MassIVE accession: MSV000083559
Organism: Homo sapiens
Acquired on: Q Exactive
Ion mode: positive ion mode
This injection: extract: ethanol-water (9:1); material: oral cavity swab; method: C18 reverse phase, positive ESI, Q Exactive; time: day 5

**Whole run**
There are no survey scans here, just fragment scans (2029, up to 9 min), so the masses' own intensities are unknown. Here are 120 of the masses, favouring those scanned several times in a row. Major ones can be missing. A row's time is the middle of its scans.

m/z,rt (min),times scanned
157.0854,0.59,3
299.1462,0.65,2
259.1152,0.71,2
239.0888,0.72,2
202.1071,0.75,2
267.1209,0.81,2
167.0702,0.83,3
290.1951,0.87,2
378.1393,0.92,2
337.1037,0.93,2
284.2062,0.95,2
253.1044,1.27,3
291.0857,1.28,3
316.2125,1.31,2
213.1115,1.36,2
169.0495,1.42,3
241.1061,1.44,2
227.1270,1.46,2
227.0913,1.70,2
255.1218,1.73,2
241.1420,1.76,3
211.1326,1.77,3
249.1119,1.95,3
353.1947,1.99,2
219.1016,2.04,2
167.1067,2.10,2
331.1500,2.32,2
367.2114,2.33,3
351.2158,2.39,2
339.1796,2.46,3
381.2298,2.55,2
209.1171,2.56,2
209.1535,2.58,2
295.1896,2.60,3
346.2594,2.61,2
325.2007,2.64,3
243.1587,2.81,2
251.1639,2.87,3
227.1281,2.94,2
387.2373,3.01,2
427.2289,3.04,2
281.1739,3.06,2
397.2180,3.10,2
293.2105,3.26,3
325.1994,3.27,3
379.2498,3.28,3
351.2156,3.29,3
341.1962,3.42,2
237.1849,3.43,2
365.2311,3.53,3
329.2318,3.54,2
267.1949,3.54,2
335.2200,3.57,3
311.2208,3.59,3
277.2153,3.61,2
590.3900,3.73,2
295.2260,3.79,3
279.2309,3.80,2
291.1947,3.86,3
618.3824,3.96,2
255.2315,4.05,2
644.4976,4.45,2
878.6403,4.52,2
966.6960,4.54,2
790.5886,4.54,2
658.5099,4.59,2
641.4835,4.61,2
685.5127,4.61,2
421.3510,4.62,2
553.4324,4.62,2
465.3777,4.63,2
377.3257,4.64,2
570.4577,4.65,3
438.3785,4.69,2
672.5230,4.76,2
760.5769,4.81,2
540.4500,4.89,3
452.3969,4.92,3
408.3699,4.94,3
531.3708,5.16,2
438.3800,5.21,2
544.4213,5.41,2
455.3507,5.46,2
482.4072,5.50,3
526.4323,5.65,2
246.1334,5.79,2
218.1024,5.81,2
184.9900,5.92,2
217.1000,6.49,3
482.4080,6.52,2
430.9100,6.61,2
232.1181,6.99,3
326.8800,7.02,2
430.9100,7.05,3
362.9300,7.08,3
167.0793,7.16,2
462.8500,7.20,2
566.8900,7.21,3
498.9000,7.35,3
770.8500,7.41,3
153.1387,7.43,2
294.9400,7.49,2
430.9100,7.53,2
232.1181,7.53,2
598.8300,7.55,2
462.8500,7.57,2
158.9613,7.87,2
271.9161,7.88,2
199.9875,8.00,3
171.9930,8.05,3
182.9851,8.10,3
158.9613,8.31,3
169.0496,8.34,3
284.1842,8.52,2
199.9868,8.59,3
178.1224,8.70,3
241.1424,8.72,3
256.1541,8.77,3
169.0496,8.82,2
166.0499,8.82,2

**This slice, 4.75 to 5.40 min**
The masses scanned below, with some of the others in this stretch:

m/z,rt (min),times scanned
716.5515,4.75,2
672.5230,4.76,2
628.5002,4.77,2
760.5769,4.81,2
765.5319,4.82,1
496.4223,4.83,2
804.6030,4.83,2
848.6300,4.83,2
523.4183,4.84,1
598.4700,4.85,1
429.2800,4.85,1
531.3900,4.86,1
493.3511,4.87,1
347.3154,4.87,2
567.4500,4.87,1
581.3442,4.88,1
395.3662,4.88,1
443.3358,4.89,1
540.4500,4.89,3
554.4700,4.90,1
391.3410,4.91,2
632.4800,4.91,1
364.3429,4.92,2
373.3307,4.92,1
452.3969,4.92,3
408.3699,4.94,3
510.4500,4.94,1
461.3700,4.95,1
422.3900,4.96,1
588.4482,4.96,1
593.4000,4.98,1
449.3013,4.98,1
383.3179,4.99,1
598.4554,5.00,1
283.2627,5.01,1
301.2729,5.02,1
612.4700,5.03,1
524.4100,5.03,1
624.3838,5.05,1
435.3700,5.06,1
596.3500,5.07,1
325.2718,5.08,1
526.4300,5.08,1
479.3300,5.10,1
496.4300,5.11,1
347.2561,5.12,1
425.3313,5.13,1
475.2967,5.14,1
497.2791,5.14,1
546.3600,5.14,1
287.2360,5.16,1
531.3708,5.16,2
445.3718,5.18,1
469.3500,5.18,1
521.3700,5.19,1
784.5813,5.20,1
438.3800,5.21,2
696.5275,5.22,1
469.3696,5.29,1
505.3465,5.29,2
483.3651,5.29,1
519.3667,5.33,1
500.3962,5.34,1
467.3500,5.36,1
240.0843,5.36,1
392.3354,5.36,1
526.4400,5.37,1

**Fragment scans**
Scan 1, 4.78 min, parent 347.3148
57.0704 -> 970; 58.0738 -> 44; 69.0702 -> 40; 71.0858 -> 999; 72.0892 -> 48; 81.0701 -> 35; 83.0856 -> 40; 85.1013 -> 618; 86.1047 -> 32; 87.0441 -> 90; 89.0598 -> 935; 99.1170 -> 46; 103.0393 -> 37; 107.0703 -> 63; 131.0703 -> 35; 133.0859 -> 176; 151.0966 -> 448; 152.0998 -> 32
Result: [M+H]+ of C20H42O4; a weak lead is 2-[2-(2-tetradecoxyethoxy)ethoxy]ethanol, CCCCCCCCCCCCCCOCCOCCOCCO or something close to it. Class: Organooxygen compounds.
Assigned peaks: 151.0966 C6H15O4+ (C14H28 lost); 107.0703 C4H11O3+; 99.1170 C7H15+; 87.0441 C4H7O2+; 85.1013 C6H13+; 71.0858 C5H11+; 69.0702 C5H9+; 57.0704 C4H9+

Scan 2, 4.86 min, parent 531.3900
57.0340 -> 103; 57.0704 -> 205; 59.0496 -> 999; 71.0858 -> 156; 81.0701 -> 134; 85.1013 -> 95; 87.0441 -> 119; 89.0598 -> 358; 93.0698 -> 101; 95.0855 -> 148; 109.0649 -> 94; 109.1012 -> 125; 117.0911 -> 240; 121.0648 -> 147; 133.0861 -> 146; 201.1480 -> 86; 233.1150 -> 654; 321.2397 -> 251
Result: Ion formula probably C27H56NaO8+. Another ion of the same compound would help confirm this.
Assigned peaks: 201.1480 C11H21O3+; 121.0648 C8H9O+; 117.0911 C6H13O2+; 109.1012 C8H13+; 109.0649 C7H9O+; 95.0855 C7H11+; 93.0698 C7H9+; 87.0441 C4H7O2+; 85.1013 C6H13+; 81.0701 C6H9+; 71.0858 C5H11+; 59.0496 C3H7O+; 57.0704 C4H9+; 57.0340 C3H5O+

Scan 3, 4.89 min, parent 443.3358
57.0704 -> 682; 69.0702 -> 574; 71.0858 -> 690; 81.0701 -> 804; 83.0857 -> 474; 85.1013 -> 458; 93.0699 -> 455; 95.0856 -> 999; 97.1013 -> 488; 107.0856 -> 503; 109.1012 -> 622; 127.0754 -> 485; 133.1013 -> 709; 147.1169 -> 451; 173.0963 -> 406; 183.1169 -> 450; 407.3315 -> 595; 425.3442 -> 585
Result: Level 4: C25H46O6 | [M+H]+.
Assigned peaks: 183.1169 C14H15+; 173.0963 C12H13O+; 147.1169 C11H15+; 133.1013 C10H13+; 127.0754 C7H11O2+; 109.1012 C8H13+; 107.0856 C8H11+; 97.1013 C7H13+; 95.0856 C7H11+; 93.0699 C7H9+; 85.1013 C6H13+; 83.0857 C6H11+; 81.0701 C6H9+; 71.0858 C5H11+; 69.0702 C5H9+; 57.0704 C4H9+

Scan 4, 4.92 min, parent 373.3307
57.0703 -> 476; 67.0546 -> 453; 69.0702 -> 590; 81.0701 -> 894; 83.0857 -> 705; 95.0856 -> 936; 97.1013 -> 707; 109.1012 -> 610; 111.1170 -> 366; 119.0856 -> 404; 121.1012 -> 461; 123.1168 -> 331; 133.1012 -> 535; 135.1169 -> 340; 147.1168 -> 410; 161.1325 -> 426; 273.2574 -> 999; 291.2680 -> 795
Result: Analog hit: MG 24:1 | [M+H]+ | delta -68.0626 | -C5H8. (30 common, 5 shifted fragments) Formula C22H44O4, [M+H]+. The formula is firmer than the structure.
Assigned peaks: 161.1325 C12H17+; 147.1168 C11H15+; 135.1169 C10H15+; 133.1012 C10H13+; 123.1168 C9H15+; 119.0856 C9H11+; 111.1170 C8H15+; 109.1012 C8H13+; 97.1013 C7H13+; 95.0856 C7H11+; 83.0857 C6H11+; 81.0701 C6H9+; 69.0702 C5H9+; 67.0546 C5H7+; 57.0703 C4H9+

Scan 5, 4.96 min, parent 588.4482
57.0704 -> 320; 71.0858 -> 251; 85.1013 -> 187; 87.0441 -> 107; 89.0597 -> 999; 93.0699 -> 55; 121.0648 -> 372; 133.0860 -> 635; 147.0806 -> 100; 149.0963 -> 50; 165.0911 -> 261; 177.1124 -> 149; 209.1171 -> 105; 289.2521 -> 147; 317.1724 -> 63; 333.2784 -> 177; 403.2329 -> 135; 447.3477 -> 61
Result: [M+NH4]+ of C32H58O8; a weak lead is CCCCCCCCCCCCc1ccc(OCCOCCOCCOCCOCCOCCOCCO)cc1 or something close to it.
Assigned peaks: 403.2329 C20H35O8+ (C12H27N lost); 317.1724 C19H25O4+; 289.2521 C20H33O+; 209.1171 C12H17O3+; 165.0911 C10H13O2+; 149.0963 C10H13O+; 147.0806 C10H11O+; 121.0648 C8H9O+; 93.0699 C7H9+; 87.0441 C4H7O2+; 85.1013 C6H13+; 71.0858 C5H11+; 57.0704 C4H9+
Candidates for C32H58O8 [M+NH4]+, with the chance of each: CCCCCCCCCCCCc1ccc(OCCOCCOCCOCCOCCOCCOCCO)cc1 0.09; CCCCCCCCCCC(C)c1ccc(OCCOCCOCCOCCOCCOCCOCCO)cc1 (in silico) 0.03; something else 0.88

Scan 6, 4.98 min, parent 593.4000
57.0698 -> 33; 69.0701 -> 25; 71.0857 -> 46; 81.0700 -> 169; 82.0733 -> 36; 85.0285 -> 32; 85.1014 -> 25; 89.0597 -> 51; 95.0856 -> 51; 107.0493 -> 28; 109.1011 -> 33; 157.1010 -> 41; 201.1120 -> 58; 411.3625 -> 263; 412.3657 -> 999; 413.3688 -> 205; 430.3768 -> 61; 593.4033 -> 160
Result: Comes out with scan 5, and the two masses fit one molecule, C32H58O8, as [M+NH4]+ there and [M+Na]+ here. [M+Na]+ of C32H58O8; a weak lead is CCCCCCCCCCCCc1ccc(OCCOCCOCCOCCOCCOCCOCCO)cc1 or something close to it. Another ion of the same compound would help confirm this.
Assigned peaks: 593.4033 precursor; 201.1120 C10H17O4+; 157.1010 C12H13+; 95.0856 C7H11+; 81.0700 C6H9+; 71.0857 C5H11+

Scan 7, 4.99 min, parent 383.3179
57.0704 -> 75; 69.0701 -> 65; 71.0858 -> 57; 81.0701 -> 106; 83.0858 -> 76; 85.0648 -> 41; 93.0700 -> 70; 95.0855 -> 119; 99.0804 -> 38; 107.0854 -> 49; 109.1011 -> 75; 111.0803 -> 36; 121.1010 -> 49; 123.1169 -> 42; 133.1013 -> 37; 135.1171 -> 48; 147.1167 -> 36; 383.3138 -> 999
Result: Ion formula C23H43O4+; adduct and structure open.
Assigned peaks: 383.3138 precursor; 147.1167 C11H15+; 135.1171 C10H15+; 133.1013 C10H13+; 123.1169 C9H15+; 111.0803 C7H11O+; 109.1011 C8H13+; 107.0854 C8H11+; 99.0804 C6H11O+; 95.0855 C7H11+; 93.0700 C7H9+; 85.0648 C5H9O+; 83.0858 C6H11+; 81.0701 C6H9+; 71.0858 C5H11+; 69.0701 C5H9+; 57.0704 C4H9+

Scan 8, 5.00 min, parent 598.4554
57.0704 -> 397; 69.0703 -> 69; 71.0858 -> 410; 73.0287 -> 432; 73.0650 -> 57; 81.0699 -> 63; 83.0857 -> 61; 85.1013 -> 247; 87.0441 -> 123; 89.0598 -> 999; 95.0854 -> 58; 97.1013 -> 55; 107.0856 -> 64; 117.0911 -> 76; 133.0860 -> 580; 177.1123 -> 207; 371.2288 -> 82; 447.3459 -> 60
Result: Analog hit: Polidocanol | CCCCCCCCCCCCOCCOCCOCCOCCOCCOCCOCCOCCOCCO | [M+NH4]+ | delta -2.0157 | -H2. (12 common, 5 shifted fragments) That gives C30H60O10 ([M+NH4]+). The formula is firmer than the structure.
Assigned peaks: 177.1123 C8H17O4+; 133.0860 C6H13O3+; 117.0911 C6H13O2+; 97.1013 C7H13+; 95.0854 C7H11+; 89.0598 C4H9O2+; 87.0441 C4H7O2+; 85.1013 C6H13+; 83.0857 C6H11+; 81.0699 C6H9+; 73.0650 C4H9O+; 71.0858 C5H11+; 69.0703 C5H9+; 57.0704 C4H9+

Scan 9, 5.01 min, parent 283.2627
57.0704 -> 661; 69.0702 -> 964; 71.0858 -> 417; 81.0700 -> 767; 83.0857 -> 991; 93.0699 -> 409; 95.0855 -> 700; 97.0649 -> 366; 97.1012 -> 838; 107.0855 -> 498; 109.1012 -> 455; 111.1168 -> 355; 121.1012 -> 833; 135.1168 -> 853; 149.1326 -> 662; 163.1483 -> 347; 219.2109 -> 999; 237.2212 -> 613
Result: Ion formula C18H35O2+; adduct and structure open.
Assigned peaks: 237.2212 C16H29O+ (C2H6O lost); 219.2109 C16H27+; 149.1326 C11H17+; 135.1168 C10H15+; 111.1168 C8H15+ (C10H20O2 lost); 109.1012 C8H13+ (C10H22O2 lost); 107.0855 C8H11+; 97.1012 C7H13+ (C11H22O2 lost); 97.0649 C6H9O+ (C12H26O lost); 95.0855 C7H11+ (C11H24O2 lost); 93.0699 C7H9+; 83.0857 C6H11+; 81.0700 C6H9+; 71.0858 C5H11+; 69.0702 C5H9+; 57.0704 C4H9+

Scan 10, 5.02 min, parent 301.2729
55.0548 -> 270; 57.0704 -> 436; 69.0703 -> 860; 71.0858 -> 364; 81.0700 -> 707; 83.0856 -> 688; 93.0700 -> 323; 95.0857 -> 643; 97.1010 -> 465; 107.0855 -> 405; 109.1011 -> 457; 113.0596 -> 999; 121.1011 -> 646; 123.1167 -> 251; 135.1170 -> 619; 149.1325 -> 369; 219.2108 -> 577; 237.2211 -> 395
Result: C18H37O3+; most likely C18H36O3 as [M+H]+. No structure assigned. Class: Fatty Acyls.
Assigned peaks: 237.2211 C16H29O+; 219.2108 C16H27+; 149.1325 C11H17+; 135.1170 C10H15+; 123.1167 C9H15+; 113.0596 C6H9O2+; 109.1011 C8H13+; 107.0855 C8H11+; 97.1010 C7H13+; 95.0857 C7H11+; 93.0700 C7H9+; 83.0856 C6H11+; 81.0700 C6H9+; 71.0858 C5H11+; 69.0703 C5H9+; 57.0704 C4H9+; 55.0548 C4H7+

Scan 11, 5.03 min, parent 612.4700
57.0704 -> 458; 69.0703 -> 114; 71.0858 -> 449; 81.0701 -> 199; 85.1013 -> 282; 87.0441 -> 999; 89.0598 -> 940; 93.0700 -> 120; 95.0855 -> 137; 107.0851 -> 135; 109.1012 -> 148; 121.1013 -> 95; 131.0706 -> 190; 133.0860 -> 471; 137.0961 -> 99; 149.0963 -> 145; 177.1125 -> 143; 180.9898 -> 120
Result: C31H66NO10+; most likely C31H62O10 as [M+NH4]+. No structure assigned.
Assigned peaks: 177.1125 C8H17O4+; 149.0963 C10H13O+; 137.0961 C9H13O+; 133.0860 C6H13O3+; 131.0706 C6H11O3+; 109.1012 C8H13+; 107.0851 C8H11+; 95.0855 C7H11+; 93.0700 C7H9+; 89.0598 C4H9O2+; 87.0441 C4H7O2+; 85.1013 C6H13+; 81.0701 C6H9+; 71.0858 C5H11+; 69.0703 C5H9+; 57.0704 C4H9+
Candidates for C31H62O10 [M+NH4]+, with the chance of each: CCCCCCCCCCCCCOCCOCCOCCOCCOCCOCCOCCOCCC(=O)OC 0.42; CCCCCCCCCCCCCOCCOCCOCCOCCOCCOCCOCCOCCOC(C)=O 0.04; CCCCCCCCCCCCOCCOCCOCCOCCOCCOCCOCCOCCC(=O)OCC 0.03; something else 0.51

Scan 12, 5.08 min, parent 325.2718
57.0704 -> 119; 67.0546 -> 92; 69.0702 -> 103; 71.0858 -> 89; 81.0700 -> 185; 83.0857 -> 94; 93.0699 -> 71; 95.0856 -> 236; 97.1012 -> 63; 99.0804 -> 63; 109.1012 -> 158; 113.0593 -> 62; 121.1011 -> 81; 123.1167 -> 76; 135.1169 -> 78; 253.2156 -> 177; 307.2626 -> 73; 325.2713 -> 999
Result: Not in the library, but it fragments like FA 18:1 offset by +42.0106 = +C2H2O. 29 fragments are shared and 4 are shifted. Ion C20H37O3+, neutral C20H36O3. The link is tentative.
Assigned peaks: 325.2713 precursor; 307.2626 C20H35O2+ (H2O lost); 135.1169 C10H15+ (C10H22O3 lost); 123.1167 C9H15+; 113.0593 C6H9O2+; 109.1012 C8H13+; 99.0804 C6H11O+; 97.1012 C7H13+; 95.0856 C7H11+; 93.0699 C7H9+; 83.0857 C6H11+; 81.0700 C6H9+; 71.0858 C5H11+; 69.0702 C5H9+; 67.0546 C5H7+; 57.0704 C4H9+

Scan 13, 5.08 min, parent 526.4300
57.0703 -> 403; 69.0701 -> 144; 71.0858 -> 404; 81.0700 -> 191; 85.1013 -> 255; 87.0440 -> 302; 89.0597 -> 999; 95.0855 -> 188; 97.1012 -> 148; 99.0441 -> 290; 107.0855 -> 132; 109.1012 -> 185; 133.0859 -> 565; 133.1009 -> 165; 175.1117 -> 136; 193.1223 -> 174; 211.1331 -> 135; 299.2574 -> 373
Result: C27H60NO8+; most likely C27H56O8 as [M+NH4]+. No structure assigned.
Assigned peaks: 211.1331 C12H19O3+; 193.1223 C12H17O2+; 175.1117 C12H15O+; 133.1009 C10H13+; 109.1012 C8H13+; 107.0855 C8H11+; 99.0441 C5H7O2+; 97.1012 C7H13+; 95.0855 C7H11+; 87.0440 C4H7O2+; 85.1013 C6H13+; 81.0700 C6H9+; 71.0858 C5H11+; 69.0701 C5H9+; 57.0703 C4H9+

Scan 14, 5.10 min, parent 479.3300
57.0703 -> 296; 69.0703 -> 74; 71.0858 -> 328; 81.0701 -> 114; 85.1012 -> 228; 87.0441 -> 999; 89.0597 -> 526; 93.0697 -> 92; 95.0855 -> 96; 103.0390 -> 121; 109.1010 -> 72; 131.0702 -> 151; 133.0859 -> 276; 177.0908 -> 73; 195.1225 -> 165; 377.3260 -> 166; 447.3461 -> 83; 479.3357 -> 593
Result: Low-mass fragments fit 109.1010 C8H13+, 103.0390 C4H7O3+, 95.0855 C7H11+, 93.0697 C7H9+, 89.0597 C4H9O2+, 87.0441 C4H7O2+, 85.1012 C6H13+, 81.0701 C6H9+, 71.0858 C5H11+, 69.0703 C5H9+, 57.0703 C4H9+. Possible markers: 89.0597 (polyethylene glycol unit).

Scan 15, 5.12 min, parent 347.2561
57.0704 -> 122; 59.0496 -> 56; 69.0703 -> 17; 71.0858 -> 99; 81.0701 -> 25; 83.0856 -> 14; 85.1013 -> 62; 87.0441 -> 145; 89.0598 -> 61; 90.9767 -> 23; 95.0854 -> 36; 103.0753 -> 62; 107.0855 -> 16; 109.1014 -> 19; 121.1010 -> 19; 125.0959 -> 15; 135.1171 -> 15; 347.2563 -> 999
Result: Ion formula probably C22H35O3+. This scan alone may not settle the call.
Assigned peaks: 347.2563 precursor; 135.1171 C10H15+; 109.1014 C8H13+; 107.0855 C8H11+; 103.0753 C5H11O2+; 95.0854 C7H11+; 87.0441 C4H7O2+; 85.1013 C6H13+; 83.0856 C6H11+; 81.0701 C6H9+; 71.0858 C5H11+; 69.0703 C5H9+; 59.0496 C3H7O+; 57.0704 C4H9+

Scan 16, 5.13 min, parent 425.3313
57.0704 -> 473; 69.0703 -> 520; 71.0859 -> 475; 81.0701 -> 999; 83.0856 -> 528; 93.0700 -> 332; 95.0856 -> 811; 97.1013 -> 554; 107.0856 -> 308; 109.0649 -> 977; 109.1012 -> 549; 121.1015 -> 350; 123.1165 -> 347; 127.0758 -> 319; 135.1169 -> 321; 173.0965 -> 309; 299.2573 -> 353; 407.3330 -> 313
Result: Low-mass fragments fit 135.1169 C10H15+, 127.0758 C7H11O2+, 123.1165 C9H15+, 109.1012 C8H13+, 107.0856 C8H11+, 97.1013 C7H13+, 95.0856 C7H11+, 93.0700 C7H9+, 83.0856 C6H11+, 81.0701 C6H9+, 71.0859 C5H11+, 69.0703 C5H9+, 57.0704 C4H9+.

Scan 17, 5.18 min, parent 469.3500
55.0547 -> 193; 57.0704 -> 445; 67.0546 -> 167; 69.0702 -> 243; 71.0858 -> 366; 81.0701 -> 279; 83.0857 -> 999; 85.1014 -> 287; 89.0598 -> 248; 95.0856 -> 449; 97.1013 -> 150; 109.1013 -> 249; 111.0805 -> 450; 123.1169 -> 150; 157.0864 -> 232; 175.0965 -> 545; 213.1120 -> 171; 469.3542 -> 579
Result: Ion formula probably C27H49O6+.
Assigned peaks: 469.3542 precursor; 213.1120 C11H17O4+; 175.0965 C8H15O4+; 157.0864 C8H13O3+; 123.1169 C9H15+; 111.0805 C7H11O+; 109.1013 C8H13+; 97.1013 C7H13+; 95.0856 C7H11+; 85.1014 C6H13+; 83.0857 C6H11+; 81.0701 C6H9+; 71.0858 C5H11+; 69.0702 C5H9+; 67.0546 C5H7+; 57.0704 C4H9+; 55.0547 C4H7+

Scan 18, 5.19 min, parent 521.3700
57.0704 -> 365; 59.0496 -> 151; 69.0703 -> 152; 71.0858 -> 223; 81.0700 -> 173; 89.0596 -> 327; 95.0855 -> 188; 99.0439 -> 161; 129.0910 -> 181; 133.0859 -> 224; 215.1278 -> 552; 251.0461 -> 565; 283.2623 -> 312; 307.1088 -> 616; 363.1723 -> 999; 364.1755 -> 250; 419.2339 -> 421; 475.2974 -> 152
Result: Low-mass fragments fit 95.0855 C7H11+, 89.0596 C4H9O2+, 81.0700 C6H9+, 71.0858 C5H11+, 69.0703 C5H9+, 59.0496 C3H7O+, 57.0704 C4H9+. Possible markers: 89.0596 (polyethylene glycol unit).

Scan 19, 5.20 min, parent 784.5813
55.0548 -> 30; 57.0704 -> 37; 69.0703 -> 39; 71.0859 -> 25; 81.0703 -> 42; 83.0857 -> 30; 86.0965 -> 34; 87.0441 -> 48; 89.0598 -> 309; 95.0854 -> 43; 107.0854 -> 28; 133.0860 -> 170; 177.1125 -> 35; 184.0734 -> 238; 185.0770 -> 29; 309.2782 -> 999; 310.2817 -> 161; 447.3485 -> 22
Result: C40H82NO13+; most likely C40H78O13 as [M+NH4]+. No structure assigned. This scan alone may not settle the call.
Assigned peaks: 309.2782 C20H37O2+; 133.0860 C6H13O3+; 95.0854 C7H11+; 89.0598 C4H9O2+; 87.0441 C4H7O2+; 81.0703 C6H9+
Candidates for C40H78O13 [M+NH4]+, with the chance of each: CCCCCCCCC=CCCCCCCCC(=O)OCCOCCOCCOCCOCCOCCOCCOCCOCCOCCOCCO (in silico) 0.16; something else 0.84

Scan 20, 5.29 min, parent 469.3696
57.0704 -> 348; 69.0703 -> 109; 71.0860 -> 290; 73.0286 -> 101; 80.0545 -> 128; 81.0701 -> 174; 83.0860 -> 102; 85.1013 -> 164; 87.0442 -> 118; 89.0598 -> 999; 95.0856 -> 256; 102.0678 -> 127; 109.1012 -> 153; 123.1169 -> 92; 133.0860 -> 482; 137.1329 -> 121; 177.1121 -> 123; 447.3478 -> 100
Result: Ion formula probably C31H49O3+. Another ion of the same compound would help confirm this.
Assigned peaks: 137.1329 C10H17+; 123.1169 C9H15+; 109.1012 C8H13+; 95.0856 C7H11+; 87.0442 C4H7O2+; 85.1013 C6H13+; 83.0860 C6H11+; 81.0701 C6H9+; 73.0286 C3H5O2+; 71.0860 C5H11+; 69.0703 C5H9+; 57.0704 C4H9+

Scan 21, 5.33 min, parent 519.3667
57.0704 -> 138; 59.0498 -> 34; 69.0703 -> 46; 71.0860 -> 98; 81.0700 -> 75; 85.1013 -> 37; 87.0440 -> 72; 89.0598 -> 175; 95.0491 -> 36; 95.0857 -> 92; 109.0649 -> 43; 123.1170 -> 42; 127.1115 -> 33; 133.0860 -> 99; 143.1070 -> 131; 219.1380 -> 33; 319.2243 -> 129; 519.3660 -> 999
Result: Ion formula probably C29H52NaO6+. Another ion of the same compound would help confirm this.
Assigned peaks: 519.3660 precursor; 319.2243 C18H32NaO3+; 219.1380 C14H19O2+; 143.1070 C8H15O2+; 127.1115 C8H15O+; 123.1170 C9H15+; 109.0649 C7H9O+; 95.0857 C7H11+; 95.0491 C6H7O+; 87.0440 C4H7O2+; 85.1013 C6H13+; 81.0700 C6H9+; 71.0860 C5H11+; 69.0703 C5H9+; 59.0498 C3H7O+; 57.0704 C4H9+

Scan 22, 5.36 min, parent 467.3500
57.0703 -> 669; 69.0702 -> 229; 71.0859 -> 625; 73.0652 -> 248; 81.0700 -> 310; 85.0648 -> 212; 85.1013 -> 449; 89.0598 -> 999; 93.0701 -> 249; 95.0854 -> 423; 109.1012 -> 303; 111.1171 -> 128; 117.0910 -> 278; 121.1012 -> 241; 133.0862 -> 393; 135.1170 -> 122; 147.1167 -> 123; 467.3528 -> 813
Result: Ion formula probably C31H47O3+.
Assigned peaks: 467.3528 precursor; 147.1167 C11H15+; 135.1170 C10H15+; 117.0910 C6H13O2+; 111.1171 C8H15+; 109.1012 C8H13+; 95.0854 C7H11+; 93.0701 C7H9+; 85.1013 C6H13+; 85.0648 C5H9O+; 81.0700 C6H9+; 73.0652 C4H9O+; 71.0859 C5H11+; 69.0702 C5H9+; 57.0703 C4H9+
Candidates for C31H46O3 [M+H]+, with the chance of each: omega-hydroxyphylloquinone, CC(=CCC1=C(C)C(=O)c2ccccc2C1=O)CCCC(C)CCCC(C)CCCC(C)CO 0.29; CC1=C(CC2OC2(C)CCCC(C)CCCC(C)CCCC(C)C)C(=O)c2ccccc2C1=O 0.18; something else 0.53

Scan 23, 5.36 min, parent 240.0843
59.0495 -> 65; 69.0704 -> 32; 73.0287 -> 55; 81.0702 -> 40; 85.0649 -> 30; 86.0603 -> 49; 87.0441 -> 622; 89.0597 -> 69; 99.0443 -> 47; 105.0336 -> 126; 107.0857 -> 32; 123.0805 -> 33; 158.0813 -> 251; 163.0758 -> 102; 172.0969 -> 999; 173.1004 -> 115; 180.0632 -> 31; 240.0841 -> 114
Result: Ion formula probably C9H15NNaO5+. Another ion of the same compound would help confirm this.
Assigned peaks: 240.0841 precursor; 172.0969 C8H14NO3+ (CHNaO2 lost); 158.0813 C7H12NO3+ (C2H3NaO2 lost); 105.0336 C7H5O+; 99.0443 C5H7O2+ (C4H8NNaO3 lost); 89.0597 C4H9O2+ (C5H6NNaO3 lost); 87.0441 C4H7O2+ (C5H8NNaO3 lost); 86.0603 C4H8NO+ (C5H7NaO4 lost); 73.0287 C3H5O2+ (C6H10NNaO3 lost); 59.0495 C3H7O+ (C6H8NNaO4 lost)

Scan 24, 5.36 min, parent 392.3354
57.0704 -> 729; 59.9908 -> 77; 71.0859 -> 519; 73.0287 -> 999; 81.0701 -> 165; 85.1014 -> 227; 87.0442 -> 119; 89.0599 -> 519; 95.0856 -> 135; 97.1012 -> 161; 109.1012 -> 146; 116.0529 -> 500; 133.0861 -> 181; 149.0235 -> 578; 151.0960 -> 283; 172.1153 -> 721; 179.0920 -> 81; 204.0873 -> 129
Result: C21H46NO5+; most likely C21H42O5 as [M+NH4]+. No structure assigned.
Assigned peaks: 179.0920 C7H15O5+; 151.0960 C6H15O4+; 109.1012 C8H13+; 97.1012 C7H13+; 95.0856 C7H11+; 87.0442 C4H7O2+; 85.1014 C6H13+; 81.0701 C6H9+; 73.0287 C3H5O2+; 71.0859 C5H11+; 57.0704 C4H9+
Candidates for C21H42O5 [M+NH4]+, with the chance of each: CCCCCCCCCCCCCCOCCOCCOCCOC=O (in silico) 0.17; something else 0.83

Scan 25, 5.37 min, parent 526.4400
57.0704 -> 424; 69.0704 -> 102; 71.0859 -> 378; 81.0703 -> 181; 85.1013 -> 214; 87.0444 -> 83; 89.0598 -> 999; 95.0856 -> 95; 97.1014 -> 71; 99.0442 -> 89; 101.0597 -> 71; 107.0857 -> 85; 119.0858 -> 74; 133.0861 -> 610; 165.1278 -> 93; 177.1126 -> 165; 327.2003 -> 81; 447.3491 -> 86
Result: Low-mass fragments fit 119.0858 C9H11+, 107.0857 C8H11+, 97.1014 C7H13+, 95.0856 C7H11+, 89.0598 C4H9O2+, 87.0444 C4H7O2+, 85.1013 C6H13+, 81.0703 C6H9+, 71.0859 C5H11+, 69.0704 C5H9+, 57.0704 C4H9+. Possible markers: 89.0598 (polyethylene glycol unit).

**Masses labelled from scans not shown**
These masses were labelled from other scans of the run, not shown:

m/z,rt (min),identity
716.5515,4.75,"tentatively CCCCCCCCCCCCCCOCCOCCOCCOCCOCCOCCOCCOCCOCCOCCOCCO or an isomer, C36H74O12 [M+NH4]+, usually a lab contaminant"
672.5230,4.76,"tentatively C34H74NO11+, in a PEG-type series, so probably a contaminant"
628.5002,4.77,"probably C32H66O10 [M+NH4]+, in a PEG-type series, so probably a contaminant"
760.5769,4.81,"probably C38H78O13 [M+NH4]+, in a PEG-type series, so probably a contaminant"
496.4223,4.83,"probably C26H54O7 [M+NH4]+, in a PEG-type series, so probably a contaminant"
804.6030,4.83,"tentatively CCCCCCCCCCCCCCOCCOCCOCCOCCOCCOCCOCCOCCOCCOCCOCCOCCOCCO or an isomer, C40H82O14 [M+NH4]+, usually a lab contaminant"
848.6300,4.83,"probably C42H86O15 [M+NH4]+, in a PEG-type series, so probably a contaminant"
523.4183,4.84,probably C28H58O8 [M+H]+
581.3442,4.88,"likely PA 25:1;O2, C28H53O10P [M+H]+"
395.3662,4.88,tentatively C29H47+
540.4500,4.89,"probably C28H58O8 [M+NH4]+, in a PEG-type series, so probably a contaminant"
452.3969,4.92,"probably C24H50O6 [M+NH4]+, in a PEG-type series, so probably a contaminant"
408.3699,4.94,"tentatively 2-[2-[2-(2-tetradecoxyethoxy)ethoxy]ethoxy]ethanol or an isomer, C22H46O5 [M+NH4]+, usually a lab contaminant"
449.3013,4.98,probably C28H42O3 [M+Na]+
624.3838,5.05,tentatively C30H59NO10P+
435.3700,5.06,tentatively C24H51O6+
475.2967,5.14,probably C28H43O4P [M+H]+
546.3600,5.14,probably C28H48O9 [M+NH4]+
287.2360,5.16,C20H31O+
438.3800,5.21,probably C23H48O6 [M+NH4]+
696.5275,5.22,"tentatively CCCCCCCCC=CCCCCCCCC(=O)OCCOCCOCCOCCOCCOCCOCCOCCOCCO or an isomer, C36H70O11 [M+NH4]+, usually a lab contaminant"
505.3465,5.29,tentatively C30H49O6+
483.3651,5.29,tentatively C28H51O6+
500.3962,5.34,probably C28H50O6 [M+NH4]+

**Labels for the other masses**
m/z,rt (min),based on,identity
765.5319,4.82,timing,"probably [M+Na]+ of the molecule that gives 760.5769 (C38H78O13), in a PEG-type series, so probably a contaminant"
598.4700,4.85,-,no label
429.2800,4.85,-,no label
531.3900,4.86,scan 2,tentatively C27H56NaO8+
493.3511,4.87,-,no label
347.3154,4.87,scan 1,"tentatively 2-[2-(2-tetradecoxyethoxy)ethoxy]ethanol or an isomer, C20H42O4 [M+H]+, usually a lab contaminant"
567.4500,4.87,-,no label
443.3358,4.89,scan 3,probably C25H46O6 [M+H]+
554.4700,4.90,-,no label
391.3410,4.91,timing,"probably [M+H]+ of the molecule that gives 408.3699 (C22H46O5), usually a lab contaminant"
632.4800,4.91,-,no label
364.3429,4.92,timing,"probably [M+NH4]+ of the molecule that gives 347.3154 (tentatively 2-[2-(2-tetradecoxyethoxy)ethoxy]ethanol or an isomer), usually a lab contaminant"
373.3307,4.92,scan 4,probably C22H44O4 [M+H]+
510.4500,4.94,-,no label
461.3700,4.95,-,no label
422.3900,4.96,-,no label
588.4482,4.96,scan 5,"tentatively CCCCCCCCCCCCc1ccc(OCCOCCOCCOCCOCCOCCOCCO)cc1 or an isomer, C32H58O8 [M+NH4]+, usually a lab contaminant"
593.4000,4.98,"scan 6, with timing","probably [M+Na]+ of the molecule that gives 588.4482 (tentatively CCCCCCCCCCCCc1ccc(OCCOCCOCCOCCOCCOCCOCCO)cc1 or an isomer), usually a lab contaminant"
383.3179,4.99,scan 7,C23H43O4+
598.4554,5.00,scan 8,probably C30H60O10 [M+NH4]+
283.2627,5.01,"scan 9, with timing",probably [M+H-H2O]+ of the molecule that gives 301.2729 (C18H36O3)
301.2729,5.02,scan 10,probably C18H36O3 [M+H]+
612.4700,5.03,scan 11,probably C31H62O10 [M+NH4]+
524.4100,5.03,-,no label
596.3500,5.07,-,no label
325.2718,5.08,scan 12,C20H37O3+
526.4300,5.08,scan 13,probably C27H56O8 [M+NH4]+
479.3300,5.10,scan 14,no label
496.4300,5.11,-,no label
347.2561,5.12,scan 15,tentatively C22H35O3+
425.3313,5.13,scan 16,no label
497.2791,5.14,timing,probably [M+Na]+ of the molecule that gives 475.2967 (C28H43O4P)
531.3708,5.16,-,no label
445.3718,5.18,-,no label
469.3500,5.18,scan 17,tentatively C27H49O6+
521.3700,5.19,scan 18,no label
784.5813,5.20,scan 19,probably C40H78O13 [M+NH4]+
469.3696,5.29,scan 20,tentatively C31H49O3+
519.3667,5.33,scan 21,tentatively C29H52NaO6+
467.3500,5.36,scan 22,tentatively C31H47O3+
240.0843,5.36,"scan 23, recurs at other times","tentatively C9H15NNaO5+ (perhaps background, or a peak's tail)"
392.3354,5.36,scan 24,probably C21H42O5 [M+NH4]+
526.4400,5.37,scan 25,no label

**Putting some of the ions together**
- At 4.81 min, 2 masses probably come from one molecule, C38H78O13, in a PEG-type series, so probably a contaminant: 760.5769 [M+NH4]+ and 765.5319 [M+Na]+.
- At 4.87 min, 2 masses probably come from one molecule, tentatively 2-[2-(2-tetradecoxyethoxy)ethoxy]ethanol or an isomer (C20H42O4), usually a lab contaminant: 347.3154 [M+H]+ and 364.3429 [M+NH4]+.
- At 4.94 min, 2 masses probably come from one molecule, tentatively 2-[2-[2-(2-tetradecoxyethoxy)ethoxy]ethoxy]ethanol or an isomer (C22H46O5), usually a lab contaminant: 408.3699 [M+NH4]+ and 391.3410 [M+H]+.
- At 4.96 min, 2 masses probably come from one molecule, tentatively CCCCCCCCCCCCc1ccc(OCCOCCOCCOCCOCCOCCOCCO)cc1 or an isomer (C32H58O8), usually a lab contaminant: 588.4482 [M+NH4]+ and 593.4000 [M+Na]+.
- At 5.02 min, 2 masses probably come from one molecule, C18H36O3: 301.2729 [M+H]+ and 283.2627 [M+H-H2O]+.
- At 5.14 min, 2 masses probably come from one molecule, C28H43O4P: 475.2967 [M+H]+ and 497.2791 [M+Na]+.